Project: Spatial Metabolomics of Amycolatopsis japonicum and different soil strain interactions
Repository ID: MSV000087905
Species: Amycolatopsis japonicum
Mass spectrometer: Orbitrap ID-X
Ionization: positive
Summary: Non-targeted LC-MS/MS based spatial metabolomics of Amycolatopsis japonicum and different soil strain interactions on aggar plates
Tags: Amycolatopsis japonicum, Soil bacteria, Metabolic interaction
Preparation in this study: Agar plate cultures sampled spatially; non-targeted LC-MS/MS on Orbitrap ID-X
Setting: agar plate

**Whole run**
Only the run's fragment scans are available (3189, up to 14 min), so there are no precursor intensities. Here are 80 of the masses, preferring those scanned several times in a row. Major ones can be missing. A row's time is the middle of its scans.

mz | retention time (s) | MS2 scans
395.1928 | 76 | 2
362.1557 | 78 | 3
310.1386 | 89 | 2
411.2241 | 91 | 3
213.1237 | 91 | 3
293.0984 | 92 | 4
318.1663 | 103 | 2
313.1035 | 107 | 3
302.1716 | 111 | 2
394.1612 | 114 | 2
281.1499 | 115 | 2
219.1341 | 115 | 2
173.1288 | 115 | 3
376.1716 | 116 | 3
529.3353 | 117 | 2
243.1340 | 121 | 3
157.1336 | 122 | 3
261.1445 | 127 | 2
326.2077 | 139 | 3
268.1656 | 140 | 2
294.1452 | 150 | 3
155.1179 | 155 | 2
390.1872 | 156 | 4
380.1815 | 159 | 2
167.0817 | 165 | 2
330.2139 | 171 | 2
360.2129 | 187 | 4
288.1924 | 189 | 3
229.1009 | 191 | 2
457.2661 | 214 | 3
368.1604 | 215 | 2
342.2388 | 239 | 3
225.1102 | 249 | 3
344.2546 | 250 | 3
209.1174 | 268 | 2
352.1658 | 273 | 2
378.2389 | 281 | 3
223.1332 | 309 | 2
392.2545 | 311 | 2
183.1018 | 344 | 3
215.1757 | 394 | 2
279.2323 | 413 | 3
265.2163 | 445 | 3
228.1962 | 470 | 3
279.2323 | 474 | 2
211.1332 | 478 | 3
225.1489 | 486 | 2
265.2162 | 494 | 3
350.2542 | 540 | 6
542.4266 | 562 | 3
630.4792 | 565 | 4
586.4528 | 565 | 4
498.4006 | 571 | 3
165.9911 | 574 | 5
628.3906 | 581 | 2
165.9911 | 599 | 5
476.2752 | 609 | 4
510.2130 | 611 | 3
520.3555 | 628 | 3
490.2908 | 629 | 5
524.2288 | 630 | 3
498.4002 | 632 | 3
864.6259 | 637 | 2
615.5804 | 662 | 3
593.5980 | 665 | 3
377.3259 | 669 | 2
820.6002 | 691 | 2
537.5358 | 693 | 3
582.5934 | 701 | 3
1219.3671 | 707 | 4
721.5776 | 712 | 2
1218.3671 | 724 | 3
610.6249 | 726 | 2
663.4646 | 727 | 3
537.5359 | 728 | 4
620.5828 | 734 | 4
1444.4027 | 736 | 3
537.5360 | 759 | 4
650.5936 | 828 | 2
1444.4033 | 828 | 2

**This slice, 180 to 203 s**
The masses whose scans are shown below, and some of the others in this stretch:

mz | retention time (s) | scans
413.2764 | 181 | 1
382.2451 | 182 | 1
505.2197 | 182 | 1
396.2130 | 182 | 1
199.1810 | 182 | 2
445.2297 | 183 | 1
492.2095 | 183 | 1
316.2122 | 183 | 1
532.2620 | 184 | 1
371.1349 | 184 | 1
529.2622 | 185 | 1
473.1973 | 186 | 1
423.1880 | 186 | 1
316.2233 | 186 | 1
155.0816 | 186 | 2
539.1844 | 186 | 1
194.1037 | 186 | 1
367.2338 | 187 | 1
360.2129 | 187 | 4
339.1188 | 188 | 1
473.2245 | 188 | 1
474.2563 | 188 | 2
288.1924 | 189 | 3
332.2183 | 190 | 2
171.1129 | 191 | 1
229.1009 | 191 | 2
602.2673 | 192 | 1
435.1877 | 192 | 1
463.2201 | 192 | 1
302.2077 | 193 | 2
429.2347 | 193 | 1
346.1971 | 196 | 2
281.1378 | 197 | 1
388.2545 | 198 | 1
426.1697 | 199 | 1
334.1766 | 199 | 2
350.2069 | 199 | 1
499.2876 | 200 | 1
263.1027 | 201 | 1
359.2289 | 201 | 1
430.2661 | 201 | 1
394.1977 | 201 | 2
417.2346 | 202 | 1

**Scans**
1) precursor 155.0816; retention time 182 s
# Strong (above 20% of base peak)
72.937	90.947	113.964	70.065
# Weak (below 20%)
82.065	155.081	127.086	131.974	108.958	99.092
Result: Tentative composition C7H11N2O2+. Some main peaks are unassigned, so the spectrum may be mixed.

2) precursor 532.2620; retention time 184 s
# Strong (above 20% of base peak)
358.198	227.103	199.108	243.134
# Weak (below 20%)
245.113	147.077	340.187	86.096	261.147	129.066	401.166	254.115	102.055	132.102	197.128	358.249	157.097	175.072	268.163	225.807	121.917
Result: Tentative formulas, best first: C22H38N5O10+ 0.13. Small ions: 147.077 C5H11N2O3+.

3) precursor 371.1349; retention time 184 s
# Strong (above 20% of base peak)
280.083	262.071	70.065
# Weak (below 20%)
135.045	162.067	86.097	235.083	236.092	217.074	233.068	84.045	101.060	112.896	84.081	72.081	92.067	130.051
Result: Small ions: 86.097 C5H12N+, 70.065 C4H8N+. Commonly read as 70.065 (proline immonium), though other structures fit.

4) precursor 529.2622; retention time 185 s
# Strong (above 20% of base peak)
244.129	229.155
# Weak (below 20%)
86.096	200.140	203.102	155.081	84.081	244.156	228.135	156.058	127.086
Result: Tentative composition C22H37N6O9+. Another ion of the same compound would help confirm this.
Peak assignments: 84.081 = C5H10N+; 86.096 = C5H12N+; 127.086 = C6H11N2O+; 155.081 = C7H11N2O2+; 200.140 = C9H18N3O2+; 203.102 = C8H15N2O4+; 228.135 = C10H18N3O3+; 229.155 = C11H21N2O3+; 244.129 = C10H18N3O4+; 244.156 = C13H18N5+

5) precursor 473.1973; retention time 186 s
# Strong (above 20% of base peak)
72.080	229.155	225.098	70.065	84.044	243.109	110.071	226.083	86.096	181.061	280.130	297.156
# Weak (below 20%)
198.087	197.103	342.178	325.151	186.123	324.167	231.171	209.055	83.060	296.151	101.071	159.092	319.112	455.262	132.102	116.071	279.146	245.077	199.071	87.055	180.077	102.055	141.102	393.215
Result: Small ions: 159.092 C10H11N2+, 132.102 C6H14NO2+, 116.071 C5H10NO2+, 110.071 C5H8N3+, 101.071 C4H9N2O+, 87.055 C3H7N2O+, 86.096 C5H12N+, 84.044 C4H6NO+, 83.060 C4H7N2+, 72.080 C4H10N+, 70.065 C4H8N+. Commonly read as 110.071 (histidine immonium), 86.096 (leucine or isoleucine immonium), 84.044 (glutamate or glutamine fragment), though other structures fit.

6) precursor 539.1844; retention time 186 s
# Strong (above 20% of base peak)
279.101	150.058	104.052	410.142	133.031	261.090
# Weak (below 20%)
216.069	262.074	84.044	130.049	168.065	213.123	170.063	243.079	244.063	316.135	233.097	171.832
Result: Ion C20H35N4O9S2+, likely [M+H]+ of C20H34N4O9S2; structure open.
Ranked candidates for C20H34N4O9S2 [M+H]+: CSCCC(NC(=O)CCC(NC(=O)C(CCSC)NC(=O)CCC(N)C(=O)O)C(=O)O)C(=O)O (in silico), p=19%; none of these, p=81%
Peak assignments: 84.044 = C4H6NO+; 104.052 = C4H10NS+; 130.049 = C5H8NO3+; 133.031 = C5H9O2S+; 150.058 = C5H12NO2S+; 168.065 = C8H10NO3+; 170.063 = C8H12NOS+; 213.123 = C10H17N2O3+; 216.069 = C9H14NO3S+; 261.090 = C10H17N2O4S+; 262.074 = C10H16NO5S+; 410.142 = C15H28N3O6S2+ loss of C5H7NO3

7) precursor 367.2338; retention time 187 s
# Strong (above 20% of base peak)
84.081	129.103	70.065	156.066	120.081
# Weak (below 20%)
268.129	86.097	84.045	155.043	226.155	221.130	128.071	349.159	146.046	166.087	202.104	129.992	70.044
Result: Tentative composition C18H31N4O4+.
Peak assignments: 70.065 = C4H8N+; 84.045 = C4H6NO+; 84.081 = C5H10N+; 86.097 = C5H12N+; 120.081 = C8H10N+; 128.071 = C6H10NO2+; 129.103 = C6H13N2O+; 226.155 = C11H20N3O2+ loss of C7H11NO2; 268.129 = C12H18N3O4+ loss of C6H13N

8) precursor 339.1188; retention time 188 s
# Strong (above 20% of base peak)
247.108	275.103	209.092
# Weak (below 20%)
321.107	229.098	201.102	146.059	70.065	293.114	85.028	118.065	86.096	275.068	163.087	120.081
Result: Ion C15H19N2O7+, likely [M+H]+ of C15H18N2O7; structure open. Likely class: Carboxylic acids and derivatives.
Peak assignments: 70.065 = C4H8N+; 85.028 = C4H5O2+; 118.065 = C8H8N+; 146.059 = C9H8NO+ loss of C6H11NO6; 201.102 = C12H13N2O+ loss of C3H6O6; 209.092 = C10H13N2O3+ loss of C5H6O4; 229.098 = C13H13N2O2+ loss of C2H6O5; 247.108 = C13H15N2O3+ loss of C2H4O4; 275.103 = C14H15N2O4+ loss of CH2O2 + H2O; 293.114 = C14H17N2O5+ loss of CH2O2; 321.107 = C15H17N2O6+ loss of H2O

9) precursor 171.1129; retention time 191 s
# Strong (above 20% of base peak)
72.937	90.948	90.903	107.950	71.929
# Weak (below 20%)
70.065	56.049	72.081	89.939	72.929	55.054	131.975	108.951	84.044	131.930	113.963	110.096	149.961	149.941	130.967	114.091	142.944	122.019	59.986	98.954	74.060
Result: Composition C8H15N2O2+; not identified further. May be an in-source fragment. Some main peaks are unassigned, so the spectrum may be mixed.

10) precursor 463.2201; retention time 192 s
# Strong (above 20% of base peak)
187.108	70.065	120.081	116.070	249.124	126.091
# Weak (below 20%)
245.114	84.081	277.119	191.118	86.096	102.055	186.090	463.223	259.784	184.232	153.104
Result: Small ions: 126.091 C7H12NO+, 120.081 C8H10N+, 116.070 C5H10NO2+, 102.055 C4H8NO2+, 86.096 C5H12N+, 84.081 C5H10N+, 70.065 C4H8N+. Commonly read as 120.081 (phenylalanine immonium), 84.081 (lysine or pipecolate immonium), 70.065 (proline immonium), though other structures fit.

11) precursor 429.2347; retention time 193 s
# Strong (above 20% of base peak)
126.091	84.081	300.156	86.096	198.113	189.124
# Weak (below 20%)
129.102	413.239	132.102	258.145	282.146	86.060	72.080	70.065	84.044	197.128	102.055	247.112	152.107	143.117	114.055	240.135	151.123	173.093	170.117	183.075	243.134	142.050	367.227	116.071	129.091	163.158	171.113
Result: Tentative composition C19H33N4O7+. Another ion of the same compound would help confirm this.
Peak assignments: 70.065 = C4H8N+; 72.080 = C4H10N+; 84.044 = C4H6NO+; 84.081 = C5H10N+; 86.060 = C4H8NO+; 86.096 = C5H12N+; 102.055 = C4H8NO2+; 114.055 = C5H8NO2+; 126.091 = C7H12NO+; 129.102 = C6H13N2O+; 132.102 = C6H14NO2+; 142.050 = C6H8NO3+; 143.117 = C7H15N2O+; 151.123 = C9H15N2+; 152.107 = C9H14NO+; 170.117 = C9H16NO2+; 173.093 = C7H13N2O3+; 189.124 = C8H17N2O3+; 197.128 = C10H17N2O2+; 198.113 = C10H16NO3+; 240.135 = C11H18N3O3+ loss of C8H15NO4; 243.134 = C11H19N2O4+ loss of C8H14N2O3; 258.145 = C11H20N3O4+ loss of C8H13NO3; 282.146 = C15H22O5+•; 300.156 = C15H24O6+•

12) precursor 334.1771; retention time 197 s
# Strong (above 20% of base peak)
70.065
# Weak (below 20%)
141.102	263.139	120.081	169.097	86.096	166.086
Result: [M+H]+ of C17H23N3O4; probably Ala-Pro-Phe, CC(N)C(=O)N1CCCC1C(=O)NC(Cc1ccccc1)C(=O)O or a near isomer.
Peak assignments: 70.065 = C4H8N+; 86.096 = C5H12N+; 120.081 = C8H10N+; 141.102 = C7H13N2O+ loss of C10H11NO3; 169.097 = C8H13N2O2+ loss of C9H11NO2; 263.139 = C14H19N2O3+ loss of C3H5NO

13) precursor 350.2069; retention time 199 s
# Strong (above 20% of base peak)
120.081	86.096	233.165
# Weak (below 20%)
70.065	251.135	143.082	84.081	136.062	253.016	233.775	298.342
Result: [M+H]+ of C18H27N3O4; a weak lead is Phe-Ile-Ala, CCC(C)C(NC(=O)C(N)Cc1ccccc1)C(=O)NC(C)C(=O)O or something close to it. Likely class: Polypeptides.
Ranked candidates for C18H27N3O4 [M+H]+: Phe-Ile-Ala, CCC(C)C(NC(=O)C(N)Cc1ccccc1)C(=O)NC(C)C(=O)O, p=6%; Leu-Phe-Ala, CC(C)CC(N)C(=O)NC(Cc1ccccc1)C(=O)NC(C)C(=O)O, p=6%; Ile-Phe-Ala, CCC(C)C(N)C(=O)NC(Cc1ccccc1)C(=O)NC(C)C(=O)O, p=4%; Phe-Ala-Ile, CCC(C)C(NC(=O)C(C)NC(=O)C(N)Cc1ccccc1)C(=O)O, p=3%; none of these, p=81%
Peak assignments: 70.065 = C4H8N+; 84.081 = C5H10N+; 86.096 = C5H12N+; 120.081 = C8H10N+; 143.082 = C6H11N2O2+; 233.165 = C14H21N2O+ loss of C4H7NO3

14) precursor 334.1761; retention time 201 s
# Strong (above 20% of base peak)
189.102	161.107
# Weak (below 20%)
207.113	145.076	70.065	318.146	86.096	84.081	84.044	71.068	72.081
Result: [M+H]+ of C17H23N3O4; a weak lead is Ala-Pro-Phe, CC(N)C(=O)N1CCCC1C(=O)NC(Cc1ccccc1)C(=O)O or something close to it. A better scan would help confirm this.
Peak assignments: 70.065 = C4H8N+; 84.081 = C5H10N+; 86.096 = C5H12N+; 145.076 = C9H9N2+ loss of C8H15NO4; 161.107 = C10H13N2+ loss of C7H11NO4; 189.102 = C11H13N2O+ loss of C6H11NO3; 207.113 = C11H15N2O2+ loss of C6H9NO2

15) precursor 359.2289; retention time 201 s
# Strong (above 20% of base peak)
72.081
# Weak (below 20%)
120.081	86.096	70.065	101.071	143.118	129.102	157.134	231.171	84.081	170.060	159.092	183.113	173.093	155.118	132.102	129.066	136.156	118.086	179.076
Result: Ion C16H31N4O5+, likely [M+H]+ of C16H30N4O5; structure open.
Peak assignments: 70.065 = C4H8N+; 72.081 = C4H10N+; 84.081 = C5H10N+; 86.096 = C5H12N+; 101.071 = C4H9N2O+; 120.081 = C8H10N+; 129.102 = C6H13N2O+; 143.118 = C7H15N2O+; 157.134 = C8H17N2O+; 170.060 = C11H8NO+

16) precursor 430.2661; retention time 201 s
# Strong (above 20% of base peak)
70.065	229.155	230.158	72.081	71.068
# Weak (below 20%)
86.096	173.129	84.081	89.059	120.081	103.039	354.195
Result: Tentative composition C19H36N5O6+. Another ion of the same compound would help confirm this.
Peak assignments: 70.065 = C4H8N+; 72.081 = C4H10N+; 84.081 = C5H10N+; 86.096 = C5H12N+; 89.059 = C4H9O2+; 103.039 = C4H7O3+; 120.081 = C8H10N+; 173.129 = C8H17N2O2+; 229.155 = C11H21N2O3+

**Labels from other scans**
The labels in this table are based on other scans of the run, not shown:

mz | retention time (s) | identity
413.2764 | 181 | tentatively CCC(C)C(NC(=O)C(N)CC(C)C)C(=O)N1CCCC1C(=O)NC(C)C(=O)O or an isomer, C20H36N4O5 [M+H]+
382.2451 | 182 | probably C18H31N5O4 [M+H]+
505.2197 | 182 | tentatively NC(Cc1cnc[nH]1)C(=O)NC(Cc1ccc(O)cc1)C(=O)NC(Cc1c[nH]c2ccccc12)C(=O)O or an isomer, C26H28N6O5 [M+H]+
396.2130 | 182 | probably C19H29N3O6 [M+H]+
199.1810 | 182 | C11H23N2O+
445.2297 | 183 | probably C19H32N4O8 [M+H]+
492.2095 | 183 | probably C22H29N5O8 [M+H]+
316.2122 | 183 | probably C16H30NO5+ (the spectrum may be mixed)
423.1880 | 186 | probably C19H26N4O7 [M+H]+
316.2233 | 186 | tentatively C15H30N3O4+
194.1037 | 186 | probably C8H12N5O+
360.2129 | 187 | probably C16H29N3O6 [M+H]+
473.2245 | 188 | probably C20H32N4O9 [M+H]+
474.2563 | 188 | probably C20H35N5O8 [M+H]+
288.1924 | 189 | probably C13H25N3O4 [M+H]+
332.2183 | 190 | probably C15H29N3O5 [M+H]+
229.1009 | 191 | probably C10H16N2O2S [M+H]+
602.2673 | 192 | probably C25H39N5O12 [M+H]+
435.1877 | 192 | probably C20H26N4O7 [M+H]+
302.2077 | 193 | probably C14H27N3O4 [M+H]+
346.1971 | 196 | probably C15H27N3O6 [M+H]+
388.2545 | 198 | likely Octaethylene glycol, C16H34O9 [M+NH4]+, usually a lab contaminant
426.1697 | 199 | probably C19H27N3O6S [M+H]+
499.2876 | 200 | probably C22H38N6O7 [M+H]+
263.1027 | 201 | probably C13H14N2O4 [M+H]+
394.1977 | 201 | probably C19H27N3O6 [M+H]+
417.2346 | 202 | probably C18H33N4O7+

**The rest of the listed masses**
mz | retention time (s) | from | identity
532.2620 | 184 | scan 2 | not assigned
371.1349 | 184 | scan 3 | not assigned
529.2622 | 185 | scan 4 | tentatively C22H37N6O9+
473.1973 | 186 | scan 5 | not assigned
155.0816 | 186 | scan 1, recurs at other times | tentatively C7H11N2O2+ (the spectrum may be mixed) (perhaps background, or a peak's tail)
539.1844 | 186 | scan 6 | probably C20H34N4O9S2 [M+H]+
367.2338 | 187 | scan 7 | tentatively C18H31N4O4+
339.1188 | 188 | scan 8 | probably C15H18N2O7 [M+H]+
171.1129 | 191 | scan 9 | probably C8H15N2O2+ (the spectrum may be mixed)
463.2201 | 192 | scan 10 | not assigned
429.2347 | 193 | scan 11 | tentatively C19H33N4O7+
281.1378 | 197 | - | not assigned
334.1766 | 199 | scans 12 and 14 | likely Ala-Pro-Phe or an isomer, C17H23N3O4 [M+H]+
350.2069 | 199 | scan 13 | tentatively Phe-Ile-Ala or an isomer, C18H27N3O4 [M+H]+
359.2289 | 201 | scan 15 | probably C16H30N4O5 [M+H]+
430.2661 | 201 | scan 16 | tentatively C19H36N5O6+